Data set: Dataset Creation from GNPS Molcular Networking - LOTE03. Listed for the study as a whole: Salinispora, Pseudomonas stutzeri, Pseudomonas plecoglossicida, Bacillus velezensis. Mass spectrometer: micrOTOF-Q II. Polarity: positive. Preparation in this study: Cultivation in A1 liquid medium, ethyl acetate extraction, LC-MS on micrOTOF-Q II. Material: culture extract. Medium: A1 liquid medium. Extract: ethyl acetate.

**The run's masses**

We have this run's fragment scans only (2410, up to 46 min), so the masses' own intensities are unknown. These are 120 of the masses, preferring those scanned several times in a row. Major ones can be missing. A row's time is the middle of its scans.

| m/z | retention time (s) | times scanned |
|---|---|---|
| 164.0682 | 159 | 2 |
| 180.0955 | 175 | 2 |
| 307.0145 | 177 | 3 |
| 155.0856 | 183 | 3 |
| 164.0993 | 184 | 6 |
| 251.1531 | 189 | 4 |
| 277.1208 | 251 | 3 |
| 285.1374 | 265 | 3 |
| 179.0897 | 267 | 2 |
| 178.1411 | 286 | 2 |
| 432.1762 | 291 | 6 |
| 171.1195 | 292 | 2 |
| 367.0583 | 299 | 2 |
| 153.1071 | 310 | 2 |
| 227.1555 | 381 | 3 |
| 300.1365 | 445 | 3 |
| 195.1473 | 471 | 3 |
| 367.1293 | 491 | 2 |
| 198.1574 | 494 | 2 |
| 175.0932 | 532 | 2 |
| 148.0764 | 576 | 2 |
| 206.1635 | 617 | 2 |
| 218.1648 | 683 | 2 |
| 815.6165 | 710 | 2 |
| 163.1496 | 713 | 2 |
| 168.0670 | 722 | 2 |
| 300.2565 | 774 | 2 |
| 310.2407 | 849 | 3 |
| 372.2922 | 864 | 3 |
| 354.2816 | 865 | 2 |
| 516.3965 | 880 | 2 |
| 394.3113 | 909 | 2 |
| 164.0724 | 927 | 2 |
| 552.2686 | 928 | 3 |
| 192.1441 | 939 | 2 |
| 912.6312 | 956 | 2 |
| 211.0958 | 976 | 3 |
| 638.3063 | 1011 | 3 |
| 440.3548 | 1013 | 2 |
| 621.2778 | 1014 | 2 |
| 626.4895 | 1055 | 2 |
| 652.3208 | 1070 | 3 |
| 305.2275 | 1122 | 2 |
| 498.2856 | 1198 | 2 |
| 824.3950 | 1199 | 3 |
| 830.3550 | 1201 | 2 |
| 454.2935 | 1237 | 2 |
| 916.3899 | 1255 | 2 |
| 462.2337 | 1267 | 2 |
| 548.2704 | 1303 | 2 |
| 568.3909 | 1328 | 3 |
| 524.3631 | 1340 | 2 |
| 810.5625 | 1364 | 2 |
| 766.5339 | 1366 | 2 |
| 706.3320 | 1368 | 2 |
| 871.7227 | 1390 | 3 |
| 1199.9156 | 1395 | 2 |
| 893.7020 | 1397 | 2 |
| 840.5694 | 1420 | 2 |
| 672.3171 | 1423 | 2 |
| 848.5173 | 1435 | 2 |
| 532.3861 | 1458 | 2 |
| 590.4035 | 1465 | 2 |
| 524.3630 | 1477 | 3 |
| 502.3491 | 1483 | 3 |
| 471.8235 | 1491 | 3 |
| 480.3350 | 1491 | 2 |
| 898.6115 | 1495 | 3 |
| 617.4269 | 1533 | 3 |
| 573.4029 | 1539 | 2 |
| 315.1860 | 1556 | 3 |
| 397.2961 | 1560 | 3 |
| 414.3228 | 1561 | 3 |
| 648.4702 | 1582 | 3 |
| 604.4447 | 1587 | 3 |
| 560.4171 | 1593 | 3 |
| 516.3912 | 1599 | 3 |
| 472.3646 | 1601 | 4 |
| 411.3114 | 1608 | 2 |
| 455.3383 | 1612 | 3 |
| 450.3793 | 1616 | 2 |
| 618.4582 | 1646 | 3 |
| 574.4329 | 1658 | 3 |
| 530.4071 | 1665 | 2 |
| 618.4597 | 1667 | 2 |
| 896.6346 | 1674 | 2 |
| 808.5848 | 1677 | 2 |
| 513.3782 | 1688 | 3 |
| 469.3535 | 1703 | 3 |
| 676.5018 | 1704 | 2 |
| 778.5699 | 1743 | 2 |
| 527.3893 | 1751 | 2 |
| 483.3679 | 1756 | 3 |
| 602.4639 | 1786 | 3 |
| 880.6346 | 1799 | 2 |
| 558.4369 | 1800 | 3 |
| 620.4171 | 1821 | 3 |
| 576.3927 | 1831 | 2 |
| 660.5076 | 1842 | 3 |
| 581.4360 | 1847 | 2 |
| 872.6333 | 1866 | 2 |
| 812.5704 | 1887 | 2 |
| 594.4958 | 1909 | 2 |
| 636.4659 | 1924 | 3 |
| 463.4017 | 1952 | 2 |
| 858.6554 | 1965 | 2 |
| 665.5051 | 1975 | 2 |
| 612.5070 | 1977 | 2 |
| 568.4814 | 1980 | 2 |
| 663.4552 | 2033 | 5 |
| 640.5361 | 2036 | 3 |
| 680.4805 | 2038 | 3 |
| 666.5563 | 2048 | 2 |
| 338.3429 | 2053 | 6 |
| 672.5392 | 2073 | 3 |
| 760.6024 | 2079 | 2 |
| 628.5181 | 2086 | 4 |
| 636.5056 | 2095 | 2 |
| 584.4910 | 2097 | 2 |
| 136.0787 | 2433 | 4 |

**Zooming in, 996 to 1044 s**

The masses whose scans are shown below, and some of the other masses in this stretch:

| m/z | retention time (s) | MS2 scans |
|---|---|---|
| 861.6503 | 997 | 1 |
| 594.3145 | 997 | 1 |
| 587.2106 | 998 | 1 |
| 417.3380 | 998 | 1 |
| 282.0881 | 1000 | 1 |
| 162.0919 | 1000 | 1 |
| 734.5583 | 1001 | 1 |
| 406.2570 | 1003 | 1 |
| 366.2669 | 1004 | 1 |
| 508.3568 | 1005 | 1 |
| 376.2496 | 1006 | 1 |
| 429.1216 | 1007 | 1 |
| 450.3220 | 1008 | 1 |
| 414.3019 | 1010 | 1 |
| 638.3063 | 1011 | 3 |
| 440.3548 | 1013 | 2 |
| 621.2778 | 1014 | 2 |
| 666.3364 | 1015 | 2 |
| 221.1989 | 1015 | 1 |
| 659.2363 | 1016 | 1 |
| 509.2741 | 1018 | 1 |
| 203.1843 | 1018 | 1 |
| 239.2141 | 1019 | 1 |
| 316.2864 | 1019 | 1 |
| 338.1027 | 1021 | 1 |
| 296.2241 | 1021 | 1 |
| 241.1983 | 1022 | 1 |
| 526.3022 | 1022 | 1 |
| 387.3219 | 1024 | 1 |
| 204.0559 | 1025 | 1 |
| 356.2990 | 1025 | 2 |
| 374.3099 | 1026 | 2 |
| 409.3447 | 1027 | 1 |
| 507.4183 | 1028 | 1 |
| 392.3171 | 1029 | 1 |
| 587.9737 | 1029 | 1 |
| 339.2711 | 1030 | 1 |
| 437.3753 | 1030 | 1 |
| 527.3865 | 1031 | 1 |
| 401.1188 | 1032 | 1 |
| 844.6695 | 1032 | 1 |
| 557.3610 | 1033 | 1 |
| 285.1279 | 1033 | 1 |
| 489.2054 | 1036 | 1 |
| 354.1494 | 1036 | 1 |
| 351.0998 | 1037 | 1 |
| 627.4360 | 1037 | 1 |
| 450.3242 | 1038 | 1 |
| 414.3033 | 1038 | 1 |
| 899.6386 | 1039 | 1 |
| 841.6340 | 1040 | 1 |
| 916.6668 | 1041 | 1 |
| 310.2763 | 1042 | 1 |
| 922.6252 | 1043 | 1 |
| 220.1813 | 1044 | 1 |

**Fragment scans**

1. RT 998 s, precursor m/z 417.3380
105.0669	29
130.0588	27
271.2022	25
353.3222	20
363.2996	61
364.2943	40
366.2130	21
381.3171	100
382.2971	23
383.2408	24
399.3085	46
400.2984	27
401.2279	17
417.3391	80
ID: Best ion formula, uncertain: C27H45O3+. Much of the strong signal is not assigned to this ion.

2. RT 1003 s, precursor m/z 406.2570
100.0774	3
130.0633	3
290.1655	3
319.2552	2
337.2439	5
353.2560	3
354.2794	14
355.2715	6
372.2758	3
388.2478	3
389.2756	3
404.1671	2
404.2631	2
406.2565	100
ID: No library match. No formula scored well. Mass differences fit H2O to 388.2478. Small ions: 100.0774 C5H10NO+.

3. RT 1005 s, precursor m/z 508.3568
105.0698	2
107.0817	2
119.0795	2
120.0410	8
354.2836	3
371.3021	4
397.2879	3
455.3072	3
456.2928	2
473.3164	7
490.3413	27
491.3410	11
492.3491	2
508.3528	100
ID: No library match. No formula scored well. Mass differences fit H2O to 490.3413, H2O + NH3 to 473.3164.

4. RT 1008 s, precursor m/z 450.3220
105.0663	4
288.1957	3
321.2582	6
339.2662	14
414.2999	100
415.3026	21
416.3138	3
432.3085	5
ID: Glycoursodeoxycholic acid, CC(CCC(=O)NCC(=O)O)C1CCC2C3C(O)CC4CC(O)CCC4(C)C3CCC12C or a close isomer (C26H43NO5, [M+H]+). Likely class: Steroids and steroid derivatives.
Peak assignments:
321.2582: C24H33+
339.2662: C24H35O+
414.2999: C26H40NO3+ (2 H2O lost)
432.3085: C26H42NO4+ (H2O lost)

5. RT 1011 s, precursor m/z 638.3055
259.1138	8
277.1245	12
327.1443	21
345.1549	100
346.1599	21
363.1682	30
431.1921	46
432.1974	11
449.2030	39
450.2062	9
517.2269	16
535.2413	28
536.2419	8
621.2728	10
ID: Likely CC(O)CC(=O)OC(C)CC(=O)OC(C)CC(=O)OC(C)CC(=O)OC(C)CC(=O)OC(C)CC(=O)OC(C)CC(=O)O (C28H44O15, [M+NH4]+). Likely class: Carboxylic acids and derivatives.
Structure candidates for C28H44O15 [M+NH4]+, most likely first:
CC(O)CC(=O)OC(C)CC(=O)OC(C)CC(=O)OC(C)CC(=O)OC(C)CC(=O)OC(C)CC(=O)OC(C)CC(=O)O (0.74)
something else (0.26)
Peak assignments:
259.1138: C19H15O+
277.1245: C19H17O2+
327.1443: C16H23O7+
345.1549: C16H25O8+
363.1682: C16H27O9+
431.1921: C20H31O10+
449.2030: C20H33O11+
517.2269: C24H37O12+
535.2413: C24H39O13+
621.2728: C28H45O15+ (NH3 lost)

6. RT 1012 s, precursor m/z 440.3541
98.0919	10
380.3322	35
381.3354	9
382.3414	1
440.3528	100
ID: Ion C29H46NO2+, likely [M+H]+ of C29H45NO2; structure open.
Structure candidates for C29H45NO2 [M+H]+, most likely first:
CC(=O)OC1CCC2(C)C(=CCC3C2CCC2(C)C3CC3C2C(C)C2CCC(C)CN23)C1 (0.10)
CC(=O)OC1CC2C3CC=C4CC=CCC4(C)C3CCC2(C)C1C(C)C1CCC(C)CN1 (in silico) (0.03)
something else (0.87)
Peak assignments:
380.3322: C27H42N+ (C2H4O2 lost)
440.3528: C29H46NO2+ (precursor)

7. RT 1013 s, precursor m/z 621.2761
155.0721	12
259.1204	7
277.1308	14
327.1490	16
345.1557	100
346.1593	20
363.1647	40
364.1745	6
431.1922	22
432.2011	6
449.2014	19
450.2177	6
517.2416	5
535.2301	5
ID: Comes out with scan 5, and the two masses fit one molecule, C28H44O15, as [M+NH4]+ there and [M+H]+ here. The ion is then C28H45O15+.
Peak assignments:
155.0721: C8H11O3+
259.1204: C12H19O6+
277.1308: C12H21O7+
345.1557: C16H25O8+
363.1647: C16H27O9+
431.1922: C20H31O10+
449.2014: C20H33O11+

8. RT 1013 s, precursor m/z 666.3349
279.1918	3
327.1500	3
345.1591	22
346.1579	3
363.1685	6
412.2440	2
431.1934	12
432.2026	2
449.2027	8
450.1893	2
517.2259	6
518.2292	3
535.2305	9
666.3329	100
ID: Best ion formula, uncertain: C30H52NO15+. A better scan would help confirm this.
Peak assignments:
346.1579: C26H20N+
431.1934: C20H31O10+
449.2027: C20H33O11+
517.2259: C24H37O12+
666.3329: C30H52NO15+ (precursor)

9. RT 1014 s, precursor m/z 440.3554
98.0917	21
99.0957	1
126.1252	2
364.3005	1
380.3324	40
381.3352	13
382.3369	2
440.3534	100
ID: Ion C29H46NO2+, likely [M+H]+ of C29H45NO2; structure open.
Structure candidates for C29H45NO2 [M+H]+, most likely first:
CC(=O)OC1CCC2(C)C(=CCC3C2CCC2(C)C3CC3C2C(C)C2CCC(C)CN23)C1 (0.10)
CC(=O)OC1CC2C3CC=C4CC=CCC4(C)C3CCC2(C)C1C(C)C1CCC(C)CN1 (in silico) (0.03)
something else (0.87)
Peak assignments:
380.3324: C27H42N+ (C2H4O2 lost)
440.3534: C29H46NO2+ (precursor)

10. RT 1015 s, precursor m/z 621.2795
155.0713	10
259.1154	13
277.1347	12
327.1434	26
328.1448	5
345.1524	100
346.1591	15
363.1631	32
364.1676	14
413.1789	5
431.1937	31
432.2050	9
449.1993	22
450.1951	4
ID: Comes out with scan 5, and the two masses fit one molecule, C28H44O15, as [M+NH4]+ there and [M+H]+ here. The ion is then C28H45O15+.
Peak assignments:
155.0713: C8H11O3+
259.1154: C12H19O6+
327.1434: C16H23O7+
345.1524: C16H25O8+
363.1631: C16H27O9+
413.1789: C20H29O9+
431.1937: C20H31O10+
449.1993: C20H33O11+

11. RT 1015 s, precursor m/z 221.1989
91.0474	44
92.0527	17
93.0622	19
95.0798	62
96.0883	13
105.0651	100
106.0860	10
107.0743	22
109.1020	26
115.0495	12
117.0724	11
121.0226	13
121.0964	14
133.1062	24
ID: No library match. No formula scored well. Small ions: 106.0860 C4H12NO2+.

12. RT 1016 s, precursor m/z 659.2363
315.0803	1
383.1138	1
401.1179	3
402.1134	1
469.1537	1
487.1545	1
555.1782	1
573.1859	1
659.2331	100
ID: Appears at about the same time as scan 5, and the two masses fit one molecule, C28H44O15, as [M+NH4]+ there and [M+K]+ here. [M+K]+ of C28H44O15; best candidate, uncertain: CC(O)CC(=O)OC(C)CC(=O)OC(C)CC(=O)OC(C)CC(=O)OC(C)CC(=O)OC(C)CC(=O)OC(C)CC(=O)O. Likely class: Carboxylic acids and derivatives. Another ion of the same compound would help confirm this.
Peak assignments:
383.1138: C16H24KO8+
401.1179: C16H26KO9+
469.1537: C18H29O14+
487.1545: C20H32KO11+
555.1782: C24H36KO12+
659.2331: C28H44KO15+ (precursor)

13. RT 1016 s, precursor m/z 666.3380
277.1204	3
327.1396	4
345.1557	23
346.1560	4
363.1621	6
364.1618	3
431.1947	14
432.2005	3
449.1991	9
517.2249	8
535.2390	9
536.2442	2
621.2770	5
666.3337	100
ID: Best ion formula, uncertain: C30H52NO15+. A better scan would help confirm this.
Peak assignments:
277.1204: C19H17O2+
327.1396: C23H19O2+
345.1557: C16H25O8+
364.1618: C15H26NO9+
431.1947: C20H31O10+
449.1991: C20H33O11+
517.2249: C24H37O12+
535.2390: C24H39O13+
621.2770: C28H45O15+ (C2H7N lost)
666.3337: C30H52NO15+ (precursor)

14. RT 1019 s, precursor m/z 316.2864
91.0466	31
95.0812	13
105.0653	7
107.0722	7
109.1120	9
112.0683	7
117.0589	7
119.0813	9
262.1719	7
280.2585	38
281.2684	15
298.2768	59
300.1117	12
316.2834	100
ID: Best ion formula, uncertain: C18H38NO3+.

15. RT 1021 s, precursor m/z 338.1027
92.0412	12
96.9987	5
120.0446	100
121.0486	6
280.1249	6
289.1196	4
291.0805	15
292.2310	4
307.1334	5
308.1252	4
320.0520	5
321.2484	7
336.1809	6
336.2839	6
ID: [M+H]+ of C19H15NO5; best candidate, uncertain: CC(=Nc1ccccc1C(=O)O)c1c(O)ccc2c(C)cc(=O)oc12.
Peak assignments:
120.0446: C7H6NO+

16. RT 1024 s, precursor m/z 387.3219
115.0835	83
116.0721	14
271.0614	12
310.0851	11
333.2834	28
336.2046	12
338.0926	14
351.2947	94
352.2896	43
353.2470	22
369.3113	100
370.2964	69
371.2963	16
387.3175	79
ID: Ion C21H43N2O4+, likely [M+H]+ of C21H42N2O4; structure open.

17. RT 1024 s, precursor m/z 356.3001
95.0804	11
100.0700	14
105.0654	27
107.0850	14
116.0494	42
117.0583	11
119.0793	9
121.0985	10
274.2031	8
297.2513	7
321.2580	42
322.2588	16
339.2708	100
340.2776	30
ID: Best ion formula, uncertain: C24H38NO+.
Peak assignments:
107.0850: C8H11+
116.0494: C8H6N+
321.2580: C24H33+ (H2O + NH3 lost)
339.2708: C24H35O+ (NH3 lost)

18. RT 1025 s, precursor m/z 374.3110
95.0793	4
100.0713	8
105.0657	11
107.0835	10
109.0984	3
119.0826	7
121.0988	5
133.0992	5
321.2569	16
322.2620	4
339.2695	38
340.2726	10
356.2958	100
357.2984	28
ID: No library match. Tentative formulas, best first: C24H40NO2+ 0.38.

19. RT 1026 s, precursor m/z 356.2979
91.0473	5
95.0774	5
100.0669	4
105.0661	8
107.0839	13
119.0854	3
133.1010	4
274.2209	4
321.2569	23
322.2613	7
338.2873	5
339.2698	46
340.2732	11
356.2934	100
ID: Best ion formula, uncertain: C24H38NO+.
Peak assignments:
107.0839: C8H11+
119.0854: C9H11+
133.1010: C10H13+
321.2569: C24H33+ (H2O + NH3 lost)
338.2873: C24H36N+ (H2O lost)
339.2698: C24H35O+ (NH3 lost)
356.2934: C24H38NO+ (precursor)

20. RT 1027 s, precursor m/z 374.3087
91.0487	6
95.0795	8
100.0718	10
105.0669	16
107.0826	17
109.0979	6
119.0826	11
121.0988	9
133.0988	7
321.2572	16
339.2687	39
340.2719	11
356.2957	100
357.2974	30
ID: Best ion formula, uncertain: C24H40NO2+. Likely class: Steroids and steroid derivatives. A better scan would help confirm this.
Peak assignments:
321.2572: C24H33+ (2 H2O + NH3 lost)
339.2687: C24H35O+ (H2O + NH3 lost)
356.2957: C24H38NO+ (H2O lost)

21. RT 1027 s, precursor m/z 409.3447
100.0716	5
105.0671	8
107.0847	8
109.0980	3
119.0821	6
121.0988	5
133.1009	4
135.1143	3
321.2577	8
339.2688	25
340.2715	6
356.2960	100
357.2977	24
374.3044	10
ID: Level 3: related to the [M+NH4]+ ion of ChenoDeoxyCholic acid, CC(CCC(=O)O)C1CCC2C3C(O)CC4CC(O)CCC4(C)C3CCC12C, with +HN -O (-0.9840 Da). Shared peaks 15, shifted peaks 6. Ion C24H45N2O3+, neutral C24H41NO3. Most simply O replaced by NH (such as acid to amide), position undetermined. The scaffold is a hypothesis.
Peak assignments:
105.0671: C3H9N2O2+
107.0847: C8H11+
119.0821: C4H11N2O2+
121.0988: C4H13N2O2+
133.1009: C10H13+
135.1143: C5H15N2O2+
321.2577: C19H33N2O2+ (C5H12O lost)
356.2960: C24H38NO+ (2 H2O + NH3 lost)
374.3044: C24H40NO2+ (H2O + NH3 lost)

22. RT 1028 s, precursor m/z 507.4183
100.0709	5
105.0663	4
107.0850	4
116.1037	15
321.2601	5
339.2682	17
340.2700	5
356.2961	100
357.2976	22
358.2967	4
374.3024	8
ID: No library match. Tentative formulas, best first: C30H55N2O4+ 0.27.

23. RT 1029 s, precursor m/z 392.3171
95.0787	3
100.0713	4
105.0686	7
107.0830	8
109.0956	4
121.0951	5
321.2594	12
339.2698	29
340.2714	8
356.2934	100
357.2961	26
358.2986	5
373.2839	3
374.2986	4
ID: Ion C24H42NO3+, likely [M+H]+ of C24H41NO3; structure open. Likely class: Steroids and steroid derivatives.
Structure candidates for C24H41NO3 [M+H]+, most likely first:
CC(CCC(N)=O)C1CCC2C3CCC4CC(O)CCC4(C)C3CC(O)C12C (0.12)
CC(CCC(N)=O)C1CCC2C3C(O)CC4CC(O)CCC4(C)C3CCC12C (0.11)
CC(CCC(N)=O)C1CCC2C3CC(O)C4CC(O)CCC4(C)C3CCC12C (in silico) (0.04)
something else (0.73)
Peak assignments:
105.0686: C8H9+
321.2594: C24H33+
339.2698: C24H35O+ (2 H2O + NH3 lost)
356.2934: C24H38NO+ (2 H2O lost)

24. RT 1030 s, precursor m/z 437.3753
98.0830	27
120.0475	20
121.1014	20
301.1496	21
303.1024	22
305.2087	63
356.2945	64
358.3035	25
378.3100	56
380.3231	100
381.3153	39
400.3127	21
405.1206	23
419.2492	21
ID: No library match. Tentative formulas, best first: C26H49N2O3+ 0.24.

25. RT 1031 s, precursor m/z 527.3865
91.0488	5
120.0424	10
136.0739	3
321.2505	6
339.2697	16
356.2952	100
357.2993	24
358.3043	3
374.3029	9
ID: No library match. Tentative formulas, best first: C32H51N2O4+ 0.18.

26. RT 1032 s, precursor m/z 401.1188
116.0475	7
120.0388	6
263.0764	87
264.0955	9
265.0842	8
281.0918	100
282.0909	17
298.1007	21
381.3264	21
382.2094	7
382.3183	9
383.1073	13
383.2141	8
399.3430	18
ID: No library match. Tentative formulas, best first: C20H21N2O5S+ 0.29. Mass differences fit H2O to 383.1073.

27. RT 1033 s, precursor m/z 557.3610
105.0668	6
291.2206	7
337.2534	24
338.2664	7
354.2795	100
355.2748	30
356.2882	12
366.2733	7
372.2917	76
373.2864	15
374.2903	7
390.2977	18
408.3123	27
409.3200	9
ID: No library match. Tentative formulas, best first: C27H49N4O8+ 0.21. Mass differences fit C8H13NO5 to 354.2795.

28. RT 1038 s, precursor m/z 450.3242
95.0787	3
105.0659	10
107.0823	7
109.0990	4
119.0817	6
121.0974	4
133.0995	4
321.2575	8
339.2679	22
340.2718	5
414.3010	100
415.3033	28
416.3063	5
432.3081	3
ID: Composition C26H44NO5+; not identified further. Likely class: Steroids and steroid derivatives. May be an in-source fragment.
Peak assignments:
133.0995: C10H13+
321.2575: C24H33+
339.2679: C24H35O+
414.3010: C26H40NO3+ (2 H2O lost)

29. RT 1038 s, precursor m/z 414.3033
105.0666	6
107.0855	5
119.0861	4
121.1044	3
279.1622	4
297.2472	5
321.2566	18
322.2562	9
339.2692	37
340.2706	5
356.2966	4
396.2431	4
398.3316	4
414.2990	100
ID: Best ion formula, uncertain: C26H40NO3+. May be an in-source fragment.
Peak assignments:
107.0855: C8H11+
119.0861: C9H11+
321.2566: C24H33+ (C2H7NO3 lost)
322.2562: C23H32N+ (C3H8O3 lost)
339.2692: C24H35O+ (C2H5NO2 lost)
356.2966: C24H38NO+ (C2H2O2 lost)
414.2990: C26H40NO3+ (precursor)

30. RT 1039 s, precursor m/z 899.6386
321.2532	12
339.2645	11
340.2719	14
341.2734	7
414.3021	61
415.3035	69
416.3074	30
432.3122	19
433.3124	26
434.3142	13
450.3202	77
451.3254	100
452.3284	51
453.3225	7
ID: Composition C52H87N2O10+; not identified further. Likely class: Steroids and steroid derivatives.
Peak assignments:
321.2532: C19H33N2O2+
339.2645: C19H35N2O3+
414.3021: C26H40NO3+
432.3122: C26H42NO4+
452.3284: C33H42N+

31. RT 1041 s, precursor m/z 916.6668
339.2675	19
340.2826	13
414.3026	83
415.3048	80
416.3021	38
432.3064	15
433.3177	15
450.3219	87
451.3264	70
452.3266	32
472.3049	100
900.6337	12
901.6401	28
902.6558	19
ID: Composition C52H90N3O10+; not identified further. Another ion of the same compound would help confirm this.
Peak assignments:
340.2826: C20H38NO3+
414.3026: C26H40NO3+
900.6337: C51H86N3O10+ (CH4 lost)
902.6558: C51H88N3O10+ (CH2 lost)

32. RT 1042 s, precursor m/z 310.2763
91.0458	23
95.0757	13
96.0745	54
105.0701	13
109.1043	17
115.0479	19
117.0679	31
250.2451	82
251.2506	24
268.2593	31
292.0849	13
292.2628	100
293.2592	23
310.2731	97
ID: Best ion formula, uncertain: C19H36NO2+. Much of the strong signal is not assigned to this ion.

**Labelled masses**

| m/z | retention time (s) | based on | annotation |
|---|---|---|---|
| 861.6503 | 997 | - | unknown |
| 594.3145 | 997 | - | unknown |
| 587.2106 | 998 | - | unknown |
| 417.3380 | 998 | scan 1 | tentatively C27H45O3+ (the spectrum may be mixed) |
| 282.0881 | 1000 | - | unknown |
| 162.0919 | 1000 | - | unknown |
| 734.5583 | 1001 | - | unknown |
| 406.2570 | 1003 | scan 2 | unknown |
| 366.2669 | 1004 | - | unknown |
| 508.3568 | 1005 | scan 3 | unknown |
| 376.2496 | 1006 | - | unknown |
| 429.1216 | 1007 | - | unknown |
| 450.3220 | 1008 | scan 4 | Glycoursodeoxycholic acid or an isomer, C26H43NO5 [M+H]+ |
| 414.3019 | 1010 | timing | probably [M+H-2H2O]+ of the molecule that gives 450.3220 (Glycoursodeoxycholic acid or an isomer) |
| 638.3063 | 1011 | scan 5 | likely CC(O)CC(=O)OC(C)CC(=O)OC(C)CC(=O)OC(C)CC(=O)OC(C)CC(=O)OC(C)CC(=O)OC(C)CC(=O)O, C28H44O15 [M+NH4]+, usually a lab contaminant |
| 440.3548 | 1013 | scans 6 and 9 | probably C29H45NO2 [M+H]+ |
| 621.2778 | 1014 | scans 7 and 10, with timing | probably [M+H]+ of the molecule that gives 638.3063 (C28H44O15), usually a lab contaminant |
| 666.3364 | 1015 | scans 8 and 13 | tentatively C30H52NO15+ |
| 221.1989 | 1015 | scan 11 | unknown |
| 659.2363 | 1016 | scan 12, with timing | probably [M+K]+ of the molecule that gives 638.3063 (C28H44O15), usually a lab contaminant |
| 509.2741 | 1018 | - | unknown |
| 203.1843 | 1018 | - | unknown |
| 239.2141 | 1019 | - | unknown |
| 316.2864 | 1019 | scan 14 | tentatively C18H38NO3+ |
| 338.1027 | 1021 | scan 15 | tentatively CC(=Nc1ccccc1C(=O)O)c1c(O)ccc2c(C)cc(=O)oc12, C19H15NO5 [M+H]+ |
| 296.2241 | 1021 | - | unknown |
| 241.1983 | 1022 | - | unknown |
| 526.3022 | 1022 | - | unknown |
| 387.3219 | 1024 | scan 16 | probably C21H42N2O4 [M+H]+ |
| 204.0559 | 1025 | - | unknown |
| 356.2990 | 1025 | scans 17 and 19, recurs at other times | tentatively C24H38NO+ (perhaps background, or a peak's tail) |
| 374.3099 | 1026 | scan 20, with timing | probably [M+H-H2O]+ of the molecule that gives 409.3447 (C24H41NO3) |
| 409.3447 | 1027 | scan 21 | probably C24H41NO3 [M+NH4]+ |
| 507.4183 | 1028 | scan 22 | unknown |
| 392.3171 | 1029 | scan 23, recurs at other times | probably C24H41NO3 [M+H]+ (perhaps background, or a peak's tail) |
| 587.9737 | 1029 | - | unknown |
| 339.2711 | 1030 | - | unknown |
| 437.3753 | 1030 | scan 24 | unknown |
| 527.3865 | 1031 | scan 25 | unknown |
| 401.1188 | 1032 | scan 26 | unknown |
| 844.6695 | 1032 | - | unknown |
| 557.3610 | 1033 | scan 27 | unknown |
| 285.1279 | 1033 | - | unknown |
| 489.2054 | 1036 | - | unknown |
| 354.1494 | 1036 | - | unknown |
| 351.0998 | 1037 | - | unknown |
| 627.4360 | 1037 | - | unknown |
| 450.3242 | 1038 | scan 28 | C26H44NO5+ |
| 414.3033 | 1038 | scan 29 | tentatively C26H40NO3+ |
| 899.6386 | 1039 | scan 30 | C52H87N2O10+ |
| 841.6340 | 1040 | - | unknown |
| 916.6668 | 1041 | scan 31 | probably C52H90N3O10+ |
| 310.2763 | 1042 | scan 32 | tentatively C19H36NO2+ (the spectrum may be mixed) |
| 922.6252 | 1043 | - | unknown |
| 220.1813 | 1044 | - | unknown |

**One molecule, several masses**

- At 1008 s, 2 masses probably come from one molecule, Glycoursodeoxycholic acid or an isomer (C26H43NO5): 450.3220 [M+H]+ and 414.3019 [M+H-2H2O]+.
- At 1011 s, 3 masses probably come from one molecule, likely CC(O)CC(=O)OC(C)CC(=O)OC(C)CC(=O)OC(C)CC(=O)OC(C)CC(=O)OC(C)CC(=O)OC(C)CC(=O)O (C28H44O15), usually a lab contaminant: 638.3063 [M+NH4]+, 621.2778 [M+H]+ and 659.2363 [M+K]+.
- At 1027 s, 2 masses probably come from one molecule, C24H41NO3: 409.3447 [M+NH4]+ and 374.3099 [M+H-H2O]+.